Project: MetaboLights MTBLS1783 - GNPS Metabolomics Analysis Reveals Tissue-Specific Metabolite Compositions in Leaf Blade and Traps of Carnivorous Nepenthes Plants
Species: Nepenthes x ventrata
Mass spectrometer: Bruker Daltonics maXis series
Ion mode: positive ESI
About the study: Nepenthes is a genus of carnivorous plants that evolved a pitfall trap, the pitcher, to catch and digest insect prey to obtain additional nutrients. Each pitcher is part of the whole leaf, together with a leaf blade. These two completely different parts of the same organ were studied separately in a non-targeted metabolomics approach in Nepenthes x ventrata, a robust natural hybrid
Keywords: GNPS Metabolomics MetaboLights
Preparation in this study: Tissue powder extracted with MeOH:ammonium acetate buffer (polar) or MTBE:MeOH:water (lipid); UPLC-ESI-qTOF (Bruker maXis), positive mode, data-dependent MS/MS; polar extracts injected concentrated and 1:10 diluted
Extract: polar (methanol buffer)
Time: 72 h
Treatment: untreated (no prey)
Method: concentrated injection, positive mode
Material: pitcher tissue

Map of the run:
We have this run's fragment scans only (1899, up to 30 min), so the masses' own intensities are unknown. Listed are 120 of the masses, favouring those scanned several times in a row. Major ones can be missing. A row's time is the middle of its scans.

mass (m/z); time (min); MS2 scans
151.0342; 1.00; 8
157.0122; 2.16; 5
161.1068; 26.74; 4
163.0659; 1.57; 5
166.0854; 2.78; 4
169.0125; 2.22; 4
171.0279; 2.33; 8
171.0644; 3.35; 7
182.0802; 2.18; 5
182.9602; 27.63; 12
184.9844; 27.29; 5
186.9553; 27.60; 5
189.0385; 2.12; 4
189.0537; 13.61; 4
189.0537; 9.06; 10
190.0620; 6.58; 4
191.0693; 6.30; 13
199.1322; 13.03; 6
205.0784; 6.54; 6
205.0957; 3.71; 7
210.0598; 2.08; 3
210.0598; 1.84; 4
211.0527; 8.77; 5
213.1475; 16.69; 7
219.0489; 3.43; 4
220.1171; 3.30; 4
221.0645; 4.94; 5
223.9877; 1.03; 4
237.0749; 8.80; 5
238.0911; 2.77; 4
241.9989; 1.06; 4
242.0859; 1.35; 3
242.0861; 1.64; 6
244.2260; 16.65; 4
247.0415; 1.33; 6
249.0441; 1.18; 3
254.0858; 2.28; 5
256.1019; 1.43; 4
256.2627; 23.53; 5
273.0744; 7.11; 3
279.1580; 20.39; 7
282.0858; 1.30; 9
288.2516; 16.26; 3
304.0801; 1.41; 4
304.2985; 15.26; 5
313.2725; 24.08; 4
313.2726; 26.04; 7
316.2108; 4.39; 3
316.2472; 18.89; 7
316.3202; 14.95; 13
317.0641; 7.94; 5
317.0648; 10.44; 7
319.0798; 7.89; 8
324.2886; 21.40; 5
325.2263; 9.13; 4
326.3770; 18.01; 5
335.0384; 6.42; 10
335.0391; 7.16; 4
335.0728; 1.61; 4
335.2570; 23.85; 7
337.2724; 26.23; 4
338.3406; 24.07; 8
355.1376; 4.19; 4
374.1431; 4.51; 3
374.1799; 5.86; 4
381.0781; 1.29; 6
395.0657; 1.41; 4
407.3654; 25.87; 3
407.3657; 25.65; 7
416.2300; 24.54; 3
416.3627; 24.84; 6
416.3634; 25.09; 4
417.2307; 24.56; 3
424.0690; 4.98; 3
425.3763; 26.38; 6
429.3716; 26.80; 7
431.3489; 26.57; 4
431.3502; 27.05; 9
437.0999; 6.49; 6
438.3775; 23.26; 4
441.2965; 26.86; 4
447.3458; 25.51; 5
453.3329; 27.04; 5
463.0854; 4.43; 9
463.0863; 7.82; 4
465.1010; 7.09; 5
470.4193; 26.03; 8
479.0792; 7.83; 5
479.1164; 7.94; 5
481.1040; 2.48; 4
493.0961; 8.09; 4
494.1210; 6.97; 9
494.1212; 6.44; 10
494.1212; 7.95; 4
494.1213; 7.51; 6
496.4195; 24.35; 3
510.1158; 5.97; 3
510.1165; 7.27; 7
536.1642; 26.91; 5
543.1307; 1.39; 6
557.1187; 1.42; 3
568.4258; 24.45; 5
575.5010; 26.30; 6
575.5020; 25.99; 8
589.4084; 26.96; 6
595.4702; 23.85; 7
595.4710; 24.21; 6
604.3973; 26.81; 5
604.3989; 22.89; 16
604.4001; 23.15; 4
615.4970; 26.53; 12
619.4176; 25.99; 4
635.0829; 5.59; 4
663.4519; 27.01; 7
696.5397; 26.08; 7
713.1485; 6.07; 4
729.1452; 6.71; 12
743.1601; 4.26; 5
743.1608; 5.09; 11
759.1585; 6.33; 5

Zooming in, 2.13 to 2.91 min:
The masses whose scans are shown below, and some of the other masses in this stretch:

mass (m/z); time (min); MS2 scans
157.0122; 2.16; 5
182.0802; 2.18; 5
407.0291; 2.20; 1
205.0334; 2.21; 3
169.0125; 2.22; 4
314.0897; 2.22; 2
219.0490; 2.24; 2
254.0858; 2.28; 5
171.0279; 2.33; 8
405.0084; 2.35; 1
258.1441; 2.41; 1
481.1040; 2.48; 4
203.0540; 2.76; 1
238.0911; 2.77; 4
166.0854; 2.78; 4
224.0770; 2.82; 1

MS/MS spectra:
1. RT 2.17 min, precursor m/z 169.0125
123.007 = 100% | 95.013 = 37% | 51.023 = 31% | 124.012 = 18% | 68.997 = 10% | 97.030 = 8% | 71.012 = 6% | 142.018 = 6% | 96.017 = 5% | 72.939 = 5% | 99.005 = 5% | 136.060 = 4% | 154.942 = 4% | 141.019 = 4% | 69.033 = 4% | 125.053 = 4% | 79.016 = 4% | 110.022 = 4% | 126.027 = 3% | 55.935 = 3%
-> Likely formula C7H4O5 ([M+H]+, ion C7H5O5+).
Candidates for C7H4O5 [M+H]+, with the chance of each: 3-(2,5-dioxofuran-3-yl)prop-2-enoic acid, O=C(O)C=CC1=CC(=O)OC1=O 19%; 6-formyl-4-oxopyran-2-carboxylic acid, O=Cc1cc(=O)cc(C(=O)O)o1 6%; O=Cc1cc(C(=O)O)oc(=O)c1 (in silico) 5%; O=Cc1ccc(C(=O)O)oc1=O (in silico) 3%; none of these 67%
Fragment ions: 51.023 C4H3+; 68.997 C3HO2+; 71.012 C3H3O2+ loss of C4H2O3; 95.013 C5H3O2+ loss of C2H2O3; 141.019 C6H5O4+ loss of CO

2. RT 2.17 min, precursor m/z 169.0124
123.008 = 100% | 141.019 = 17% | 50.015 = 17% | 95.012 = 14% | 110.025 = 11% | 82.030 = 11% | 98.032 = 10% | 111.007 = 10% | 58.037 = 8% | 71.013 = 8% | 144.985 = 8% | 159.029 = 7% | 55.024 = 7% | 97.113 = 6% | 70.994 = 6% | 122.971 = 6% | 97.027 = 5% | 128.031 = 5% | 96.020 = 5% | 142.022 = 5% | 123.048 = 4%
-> Likely formula C7H4O5 ([M+H]+, ion C7H5O5+).
Fragment ions: 50.015 C4H2+•; 71.013 C3H3O2+ loss of C4H2O3; 95.012 C5H3O2+ loss of C2H2O3; 111.007 C5H3O3+ loss of C2H2O2; 141.019 C6H5O4+ loss of CO

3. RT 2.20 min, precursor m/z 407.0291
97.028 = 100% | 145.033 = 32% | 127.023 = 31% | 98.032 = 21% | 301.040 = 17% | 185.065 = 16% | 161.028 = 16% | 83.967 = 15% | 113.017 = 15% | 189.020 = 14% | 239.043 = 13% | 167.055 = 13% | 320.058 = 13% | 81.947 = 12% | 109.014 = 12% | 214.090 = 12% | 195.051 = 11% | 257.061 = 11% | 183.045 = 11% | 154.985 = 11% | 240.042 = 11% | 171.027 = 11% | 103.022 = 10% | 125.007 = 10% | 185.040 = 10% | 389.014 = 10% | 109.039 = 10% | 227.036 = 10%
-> Formula C18H9F3N2O4S ([M+H]+), rings plus double bonds: 14. No structure assigned.
Fragment ions: 109.039 C5H5N2O+; 239.043 C11H6F3N2O+; 257.061 C15H10FO3+

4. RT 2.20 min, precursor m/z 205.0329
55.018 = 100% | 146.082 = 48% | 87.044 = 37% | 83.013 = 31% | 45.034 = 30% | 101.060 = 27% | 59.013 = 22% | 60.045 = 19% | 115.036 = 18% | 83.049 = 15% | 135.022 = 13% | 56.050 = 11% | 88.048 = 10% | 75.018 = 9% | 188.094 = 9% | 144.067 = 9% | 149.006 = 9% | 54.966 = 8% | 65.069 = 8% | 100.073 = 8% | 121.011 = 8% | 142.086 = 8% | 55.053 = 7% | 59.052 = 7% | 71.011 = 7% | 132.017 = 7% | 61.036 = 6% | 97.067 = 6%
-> Ion formula probably C7H9O7+.
Fragment ions: 45.034 C2H5O+; 55.018 C3H3O+; 55.053 C4H7+; 59.013 C2H3O2+; 83.013 C4H3O2+; 83.049 C5H7O+; 87.044 C4H7O2+

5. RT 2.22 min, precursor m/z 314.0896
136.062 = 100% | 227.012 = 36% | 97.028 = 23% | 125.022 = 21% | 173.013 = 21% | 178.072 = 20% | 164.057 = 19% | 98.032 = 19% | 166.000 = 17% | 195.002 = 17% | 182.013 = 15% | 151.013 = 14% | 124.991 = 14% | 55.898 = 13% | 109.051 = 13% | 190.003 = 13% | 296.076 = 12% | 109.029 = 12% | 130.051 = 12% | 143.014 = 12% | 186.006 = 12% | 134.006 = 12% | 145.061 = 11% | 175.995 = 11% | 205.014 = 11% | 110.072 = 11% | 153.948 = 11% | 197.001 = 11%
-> Tentatively 5'-Deoxy-5'-(methylsulfinyl)adenosine, C[S+]([O-])CC1OC(n2cnc3c(N)ncnc32)C(O)C1O (C11H15N5O4S, [M+H]+). This scan alone may not settle the call.
Candidates for C11H15N5O4S [M+H]+, with the chance of each: 5'-Deoxy-5'-(methylsulfinyl)adenosine, C[S+]([O-])CC1OC(n2cnc3c(N)ncnc32)C(O)C1O 68%; none of these 32%
Fragment ions: 97.028 C5H5O2+; 109.051 C4H5N4+; 125.022 C4H3N3O2+•; 134.006 C7H4NS+; 136.062 C5H6N5+; 143.014 C4H5N3OS+•; 164.057 C6H6N5O+; 173.013 C4H5N4O2S+; 178.072 C7H8N5O+; 182.013 C5H4N5OS+; 197.001 C7H5N2O3S+; 205.014 C5H7N3O4S+•; 227.012 C8H7N2O4S+ loss of C3H9N3

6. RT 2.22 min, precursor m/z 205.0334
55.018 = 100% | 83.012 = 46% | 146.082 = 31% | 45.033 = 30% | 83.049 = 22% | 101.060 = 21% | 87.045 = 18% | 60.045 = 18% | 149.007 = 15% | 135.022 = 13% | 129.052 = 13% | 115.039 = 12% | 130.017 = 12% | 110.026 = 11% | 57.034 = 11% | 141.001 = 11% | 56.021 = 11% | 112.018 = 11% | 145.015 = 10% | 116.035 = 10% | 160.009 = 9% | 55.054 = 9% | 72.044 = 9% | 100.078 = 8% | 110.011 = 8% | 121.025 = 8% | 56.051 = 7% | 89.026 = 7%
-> Composition C7H9O7+; not identified further.
Fragment ions: 45.033 C2H5O+; 55.018 C3H3O+; 55.054 C4H7+; 57.034 C3H5O+; 83.012 C4H3O2+; 83.049 C5H7O+; 115.039 C5H7O3+ loss of C2H2O4

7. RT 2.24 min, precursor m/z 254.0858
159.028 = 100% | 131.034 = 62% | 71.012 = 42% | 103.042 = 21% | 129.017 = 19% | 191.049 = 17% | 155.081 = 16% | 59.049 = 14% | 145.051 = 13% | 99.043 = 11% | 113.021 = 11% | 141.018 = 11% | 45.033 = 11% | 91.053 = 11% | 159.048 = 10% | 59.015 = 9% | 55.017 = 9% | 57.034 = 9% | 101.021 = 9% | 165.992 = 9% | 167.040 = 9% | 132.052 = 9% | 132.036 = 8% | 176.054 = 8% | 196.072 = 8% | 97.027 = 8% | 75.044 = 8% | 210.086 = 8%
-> Composition C8H16NO8+; not identified further.
Fragment ions: 45.033 C2H5O+; 55.017 C3H3O+; 57.034 C3H5O+; 59.049 C3H7O+; 71.012 C3H3O2+; 75.044 C3H7O2+; 91.053 C7H7+; 97.027 C5H5O2+; 99.043 C5H7O2+; 131.034 C5H7O4+; 141.018 C6H5O4+; 159.028 C6H7O5+; 176.054 C6H10NO5+ loss of C2H6O3

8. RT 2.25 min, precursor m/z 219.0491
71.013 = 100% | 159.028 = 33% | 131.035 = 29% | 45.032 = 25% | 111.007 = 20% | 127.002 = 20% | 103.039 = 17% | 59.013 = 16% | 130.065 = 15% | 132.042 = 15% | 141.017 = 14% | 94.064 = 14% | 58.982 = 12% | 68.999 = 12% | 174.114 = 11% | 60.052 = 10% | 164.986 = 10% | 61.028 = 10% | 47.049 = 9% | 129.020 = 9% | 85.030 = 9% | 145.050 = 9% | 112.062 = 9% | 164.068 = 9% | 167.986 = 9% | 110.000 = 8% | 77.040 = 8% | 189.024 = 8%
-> Ion formula probably C8H11O7+.
Candidates for C8H10O7 [M+H]+, with the chance of each: CC(=O)C(OC1(O)CC2OC1O2)C(=O)O 6%; CC(=O)OC1OC2C(O)C(=O)OC2C1O 4%; dimethyl (2S,3S)-3-hydroxy-5-oxooxolane-2,3-dicarboxylate, COC(=O)C1OC(=O)CC1(O)C(=O)OC (in silico) 4%; none of these 86%
Fragment ions: 47.049 C2H7O+; 59.013 C2H3O2+; 61.028 C2H5O2+; 71.013 C3H3O2+; 103.039 C4H7O3+; 111.007 C5H3O3+; 127.002 C5H3O4+ loss of C3H8O3; 141.017 C6H5O4+ loss of C2H6O3; 145.050 C6H9O4+ loss of C2H2O3; 159.028 C6H7O5+ loss of C2H4O2

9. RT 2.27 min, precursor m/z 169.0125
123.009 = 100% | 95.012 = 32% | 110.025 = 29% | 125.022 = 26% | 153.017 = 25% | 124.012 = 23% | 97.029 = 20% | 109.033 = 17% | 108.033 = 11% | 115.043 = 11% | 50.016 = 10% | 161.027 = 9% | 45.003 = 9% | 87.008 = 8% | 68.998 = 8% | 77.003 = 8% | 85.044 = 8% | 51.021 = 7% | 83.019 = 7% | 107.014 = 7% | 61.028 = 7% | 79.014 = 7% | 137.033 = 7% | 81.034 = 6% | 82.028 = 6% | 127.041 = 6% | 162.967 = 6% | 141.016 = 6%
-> Composition C7H5O5+; not identified further. This scan alone may not settle the call.

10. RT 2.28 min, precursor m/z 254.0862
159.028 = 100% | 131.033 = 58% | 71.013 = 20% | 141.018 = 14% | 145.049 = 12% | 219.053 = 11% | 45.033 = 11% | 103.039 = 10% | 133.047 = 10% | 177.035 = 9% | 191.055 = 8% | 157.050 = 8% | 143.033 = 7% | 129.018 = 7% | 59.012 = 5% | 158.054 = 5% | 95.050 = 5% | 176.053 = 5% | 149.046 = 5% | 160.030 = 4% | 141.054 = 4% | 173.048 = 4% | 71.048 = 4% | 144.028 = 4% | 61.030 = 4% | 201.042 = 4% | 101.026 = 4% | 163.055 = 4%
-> Likely formula C8H12O8 ([M+NH4]+, ion C8H16NO8+).
Candidates for C8H12O8 [M+NH4]+, with the chance of each: COC(=O)C(O)C(O)(CC(=O)O)C(=O)OC 11%; COC(=O)C1OC(O)C(O)OC1C(=O)OC (in silico) 4%; none of these 85%
Fragment ions: 45.033 C2H5O+; 59.012 C2H3O2+; 71.013 C3H3O2+; 95.050 C6H7O+; 103.039 C4H7O3+; 129.018 C5H5O4+; 131.033 C5H7O4+; 141.018 C6H5O4+; 141.054 C7H9O3+; 143.033 C6H7O4+; 145.049 C6H9O4+; 159.028 C6H7O5+; 191.055 C7H11O6+ loss of CH5NO2

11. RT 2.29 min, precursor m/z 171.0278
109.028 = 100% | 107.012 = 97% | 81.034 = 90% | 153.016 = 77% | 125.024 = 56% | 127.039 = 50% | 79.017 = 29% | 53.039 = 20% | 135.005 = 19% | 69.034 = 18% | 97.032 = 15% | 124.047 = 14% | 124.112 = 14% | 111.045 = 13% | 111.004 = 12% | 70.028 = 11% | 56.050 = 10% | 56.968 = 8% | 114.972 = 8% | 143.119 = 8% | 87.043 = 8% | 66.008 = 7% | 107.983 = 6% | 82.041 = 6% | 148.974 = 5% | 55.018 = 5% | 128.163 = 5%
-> C7H6O5, seen as [M+H]+; assigned to Gallic acid, O=C(O)c1cc(O)c(O)c(O)c1. Class: Benzene and substituted derivatives.
Candidates for C7H6O5 [M+H]+, with the chance of each: Gallic acid, O=C(O)c1cc(O)c(O)c(O)c1 96%; none of these 4%
Fragment ions: 53.039 C4H5+; 55.018 C3H3O+; 69.034 C4H5O+; 79.017 C5H3O+ loss of C2H4O4; 81.034 C5H5O+ loss of C2H2O4; 87.043 C4H7O2+ loss of C3O3; 109.028 C6H5O2+ loss of CH2O3; 125.024 C6H5O3+ loss of CH2O2; 127.039 C6H7O3+ loss of CO2

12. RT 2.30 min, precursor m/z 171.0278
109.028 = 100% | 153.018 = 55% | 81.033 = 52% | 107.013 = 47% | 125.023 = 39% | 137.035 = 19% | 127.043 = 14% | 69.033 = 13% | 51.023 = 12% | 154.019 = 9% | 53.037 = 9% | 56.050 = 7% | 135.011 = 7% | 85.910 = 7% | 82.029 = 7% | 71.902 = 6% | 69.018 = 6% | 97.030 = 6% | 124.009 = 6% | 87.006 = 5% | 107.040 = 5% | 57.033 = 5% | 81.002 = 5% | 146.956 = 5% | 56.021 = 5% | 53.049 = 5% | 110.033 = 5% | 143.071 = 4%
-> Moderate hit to Gallic acid, O=C(O)c1cc(O)c(O)c(O)c1; C7H6O5 as [M+H]+. The formula is firmer than the structure. (Benzene and substituted derivatives).
Fragment ions: 69.033 C4H5O+; 81.033 C5H5O+ loss of C2H2O4; 109.028 C6H5O2+ loss of CH2O3; 125.023 C6H5O3+ loss of CH2O2; 153.018 C7H5O4+ loss of H2O

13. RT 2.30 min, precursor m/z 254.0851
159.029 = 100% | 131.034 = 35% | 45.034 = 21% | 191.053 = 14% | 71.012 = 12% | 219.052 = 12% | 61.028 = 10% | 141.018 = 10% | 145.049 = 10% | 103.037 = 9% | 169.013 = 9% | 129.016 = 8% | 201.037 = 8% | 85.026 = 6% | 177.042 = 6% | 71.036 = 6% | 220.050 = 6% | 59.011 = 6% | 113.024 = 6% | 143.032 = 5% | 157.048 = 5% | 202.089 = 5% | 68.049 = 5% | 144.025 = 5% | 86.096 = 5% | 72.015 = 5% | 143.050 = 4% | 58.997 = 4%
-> Likely formula C8H12O8 ([M+NH4]+, ion C8H16NO8+).
Candidates for C8H12O8 [M+NH4]+, with the chance of each: COC(=O)C(O)C(O)(CC(=O)O)C(=O)OC 11%; COC(=O)C1OC(O)C(O)OC1C(=O)OC (in silico) 4%; none of these 85%
Fragment ions: 45.034 C2H5O+; 61.028 C2H5O2+; 71.012 C3H3O2+; 113.024 C5H5O3+; 131.034 C5H7O4+; 141.018 C6H5O4+; 145.049 C6H9O4+; 157.048 C7H9O4+; 159.029 C6H7O5+; 169.013 C7H5O5+

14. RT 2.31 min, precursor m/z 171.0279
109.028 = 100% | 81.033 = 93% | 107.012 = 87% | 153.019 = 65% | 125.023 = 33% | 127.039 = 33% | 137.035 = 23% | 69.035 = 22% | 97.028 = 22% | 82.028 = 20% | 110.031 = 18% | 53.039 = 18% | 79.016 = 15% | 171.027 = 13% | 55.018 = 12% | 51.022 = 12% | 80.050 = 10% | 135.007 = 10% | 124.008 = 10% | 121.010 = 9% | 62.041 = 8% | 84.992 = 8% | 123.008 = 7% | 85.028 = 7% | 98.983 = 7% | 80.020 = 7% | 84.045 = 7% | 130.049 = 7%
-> Formula C7H6O5, ion [M+H]+. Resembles Gallic acid (O=C(O)c1cc(O)c(O)c(O)c1) but not peak for peak; possibly an isomer.
Fragment ions: 51.022 C4H3+; 53.039 C4H5+; 55.018 C3H3O+; 81.033 C5H5O+ loss of C2H2O4; 97.028 C5H5O2+ loss of C2H2O3; 109.028 C6H5O2+ loss of CH2O3; 125.023 C6H5O3+ loss of CH2O2; 127.039 C6H7O3+ loss of CO2; 153.019 C7H5O4+ loss of H2O; 171.027 C7H7O5+ precursor

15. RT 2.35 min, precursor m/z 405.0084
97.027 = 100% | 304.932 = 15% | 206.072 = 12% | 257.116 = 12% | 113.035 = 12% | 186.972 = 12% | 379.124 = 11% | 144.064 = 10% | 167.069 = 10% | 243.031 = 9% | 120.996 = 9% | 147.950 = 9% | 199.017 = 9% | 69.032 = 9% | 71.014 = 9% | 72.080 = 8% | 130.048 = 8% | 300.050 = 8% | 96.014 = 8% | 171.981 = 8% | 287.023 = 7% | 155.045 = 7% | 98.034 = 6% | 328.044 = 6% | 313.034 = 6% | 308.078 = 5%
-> Tentatively Uridine 5'-diphosphate, O=c1ccn(C2OC(COP(=O)(O)OP(=O)(O)O)C(O)C2O)c(=O)[nH]1 (C9H14N2O12P2, [M+H]+). Class: Pyrimidine nucleotides.
Candidates for C9H14N2O12P2 [M+H]+, with the chance of each: Uridine 5'-diphosphate, O=c1ccn(C2OC(COP(=O)(O)OP(=O)(O)O)C(O)C2O)c(=O)[nH]1 58%; O=c1ccn(C2OC(COP(=O)(O)O)C(OP(=O)(O)O)C2O)c(=O)[nH]1 7%; O=c1cc(P(=O)(O)O)n(C2OC(COP(=O)(O)O)C(O)C2O)c(=O)[nH]1 4%; none of these 31%
Fragment ions: 72.080 C4H10N+; 97.027 C5H5O2+; 113.035 C2H10O3P+; 144.064 C6H10NO3+; 167.069 C9H11O3+; 304.932 C4H5NO11P2+•

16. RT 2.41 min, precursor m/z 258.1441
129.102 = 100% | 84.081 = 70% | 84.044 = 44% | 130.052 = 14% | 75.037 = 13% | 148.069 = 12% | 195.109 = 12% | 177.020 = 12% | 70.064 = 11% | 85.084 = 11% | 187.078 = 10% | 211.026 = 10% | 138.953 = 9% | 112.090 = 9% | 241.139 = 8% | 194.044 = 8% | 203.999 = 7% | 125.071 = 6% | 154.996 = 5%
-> Likely formula C11H19N3O4 ([M+H]+, ion C11H20N3O4+). This scan alone may not settle the call.
Fragment ions: 70.064 C4H8N+; 84.044 C4H6NO+; 84.081 C5H10N+; 125.071 C6H9N2O+; 129.102 C6H13N2O+; 130.052 C8H6N2+•

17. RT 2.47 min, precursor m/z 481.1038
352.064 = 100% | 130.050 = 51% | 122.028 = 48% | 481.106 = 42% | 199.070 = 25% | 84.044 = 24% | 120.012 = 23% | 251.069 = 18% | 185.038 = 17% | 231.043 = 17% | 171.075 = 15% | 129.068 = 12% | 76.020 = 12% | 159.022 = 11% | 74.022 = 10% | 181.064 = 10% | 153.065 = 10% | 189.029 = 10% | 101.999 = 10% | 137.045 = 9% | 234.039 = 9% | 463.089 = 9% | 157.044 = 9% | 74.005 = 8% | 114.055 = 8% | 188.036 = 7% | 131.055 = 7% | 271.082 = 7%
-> Precursor loses C5H7NO3 to 352.064. By mass alone: 171.075 C7H11N2O3+, 130.050 C5H8NO3+, 114.055 C5H8NO2+, 84.044 C4H6NO+. Commonly read as 84.044 (glutamate or glutamine fragment), though other structures fit. Formula: undetermined. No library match.

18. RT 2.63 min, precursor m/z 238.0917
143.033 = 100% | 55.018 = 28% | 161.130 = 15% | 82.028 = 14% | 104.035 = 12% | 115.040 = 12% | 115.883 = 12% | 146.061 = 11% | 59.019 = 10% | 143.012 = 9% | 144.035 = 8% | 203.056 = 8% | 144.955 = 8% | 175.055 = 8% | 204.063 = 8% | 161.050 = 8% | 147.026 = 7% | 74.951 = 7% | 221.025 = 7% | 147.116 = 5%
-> Likely formula C8H12O7 ([M+NH4]+, ion C8H16NO7+). This scan alone may not settle the call.
Candidates for C8H12O7 [M+NH4]+, with the chance of each: dimethyl (2R)-2-(formyloxymethyl)-2-hydroxybutanedioate, COC(=O)CC(O)(COC=O)C(=O)OC 6%; dimethyl citrate, COC(=O)CC(O)(CC(=O)O)C(=O)OC 5%; none of these 89%
Fragment ions: 55.018 C3H3O+; 143.033 C6H7O4+

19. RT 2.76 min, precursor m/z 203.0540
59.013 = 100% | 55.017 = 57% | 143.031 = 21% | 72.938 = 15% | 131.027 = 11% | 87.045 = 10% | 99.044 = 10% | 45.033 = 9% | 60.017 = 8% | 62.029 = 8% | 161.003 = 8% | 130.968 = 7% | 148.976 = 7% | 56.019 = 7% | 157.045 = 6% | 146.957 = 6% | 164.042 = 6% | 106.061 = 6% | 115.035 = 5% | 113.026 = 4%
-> Elutes with scan 18, and the two masses fit one molecule, C8H12O7, as [M+NH4]+ there and [M+H-H2O]+ here. The ion is then C8H11O6+.
Fragment ions: 45.033 C2H5O+; 55.017 C3H3O+; 59.013 C2H3O2+; 99.044 C5H7O2+

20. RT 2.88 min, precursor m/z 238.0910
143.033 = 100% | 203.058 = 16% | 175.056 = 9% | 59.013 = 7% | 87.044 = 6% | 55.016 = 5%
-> Likely formula C8H12O7 ([M+NH4]+, ion C8H16NO7+).
Candidates for C8H12O7 [M+NH4]+, with the chance of each: dimethyl (2R)-2-(formyloxymethyl)-2-hydroxybutanedioate, COC(=O)CC(O)(COC=O)C(=O)OC 7%; dimethyl citrate, COC(=O)CC(O)(CC(=O)O)C(=O)OC 6%; none of these 87%
Fragment ions: 59.013 C2H3O2+; 87.044 C4H7O2+; 143.033 C6H7O4+

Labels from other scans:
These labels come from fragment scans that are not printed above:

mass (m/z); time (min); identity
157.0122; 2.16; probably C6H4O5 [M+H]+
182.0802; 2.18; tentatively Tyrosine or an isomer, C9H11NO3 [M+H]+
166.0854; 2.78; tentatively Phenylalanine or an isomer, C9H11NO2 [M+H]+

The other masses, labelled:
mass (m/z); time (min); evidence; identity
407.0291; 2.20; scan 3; probably C18H9F3N2O4S [M+H]+
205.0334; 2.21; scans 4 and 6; tentatively C7H9O7+
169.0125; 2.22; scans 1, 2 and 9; probably C7H4O5 [M+H]+
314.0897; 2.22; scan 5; tentatively 5'-Deoxy-5'-(methylsulfinyl)adenosine, C11H15N5O4S [M+H]+
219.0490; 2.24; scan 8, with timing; probably [M+H-H2O]+ of the molecule that gives 254.0858 (C8H12O8)
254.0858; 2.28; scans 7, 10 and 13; probably C8H12O8 [M+NH4]+
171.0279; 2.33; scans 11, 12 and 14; Gallic acid, C7H6O5 [M+H]+
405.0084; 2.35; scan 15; tentatively Uridine 5'-diphosphate, C9H14N2O12P2 [M+H]+
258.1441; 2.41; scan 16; probably C11H19N3O4 [M+H]+
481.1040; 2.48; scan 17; unlabelled
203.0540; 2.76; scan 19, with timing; probably [M+H-H2O]+ of the molecule that gives 238.0911 (C8H12O7)
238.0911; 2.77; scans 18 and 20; probably C8H12O7 [M+NH4]+
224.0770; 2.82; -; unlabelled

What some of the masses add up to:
- At 2.28 min, 2 masses probably come from one molecule, C8H12O8: 254.0858 [M+NH4]+ and 219.0490 [M+H-H2O]+.
- At 2.77 min, 2 masses probably come from one molecule, C8H12O7: 238.0911 [M+NH4]+ and 203.0540 [M+H-H2O]+.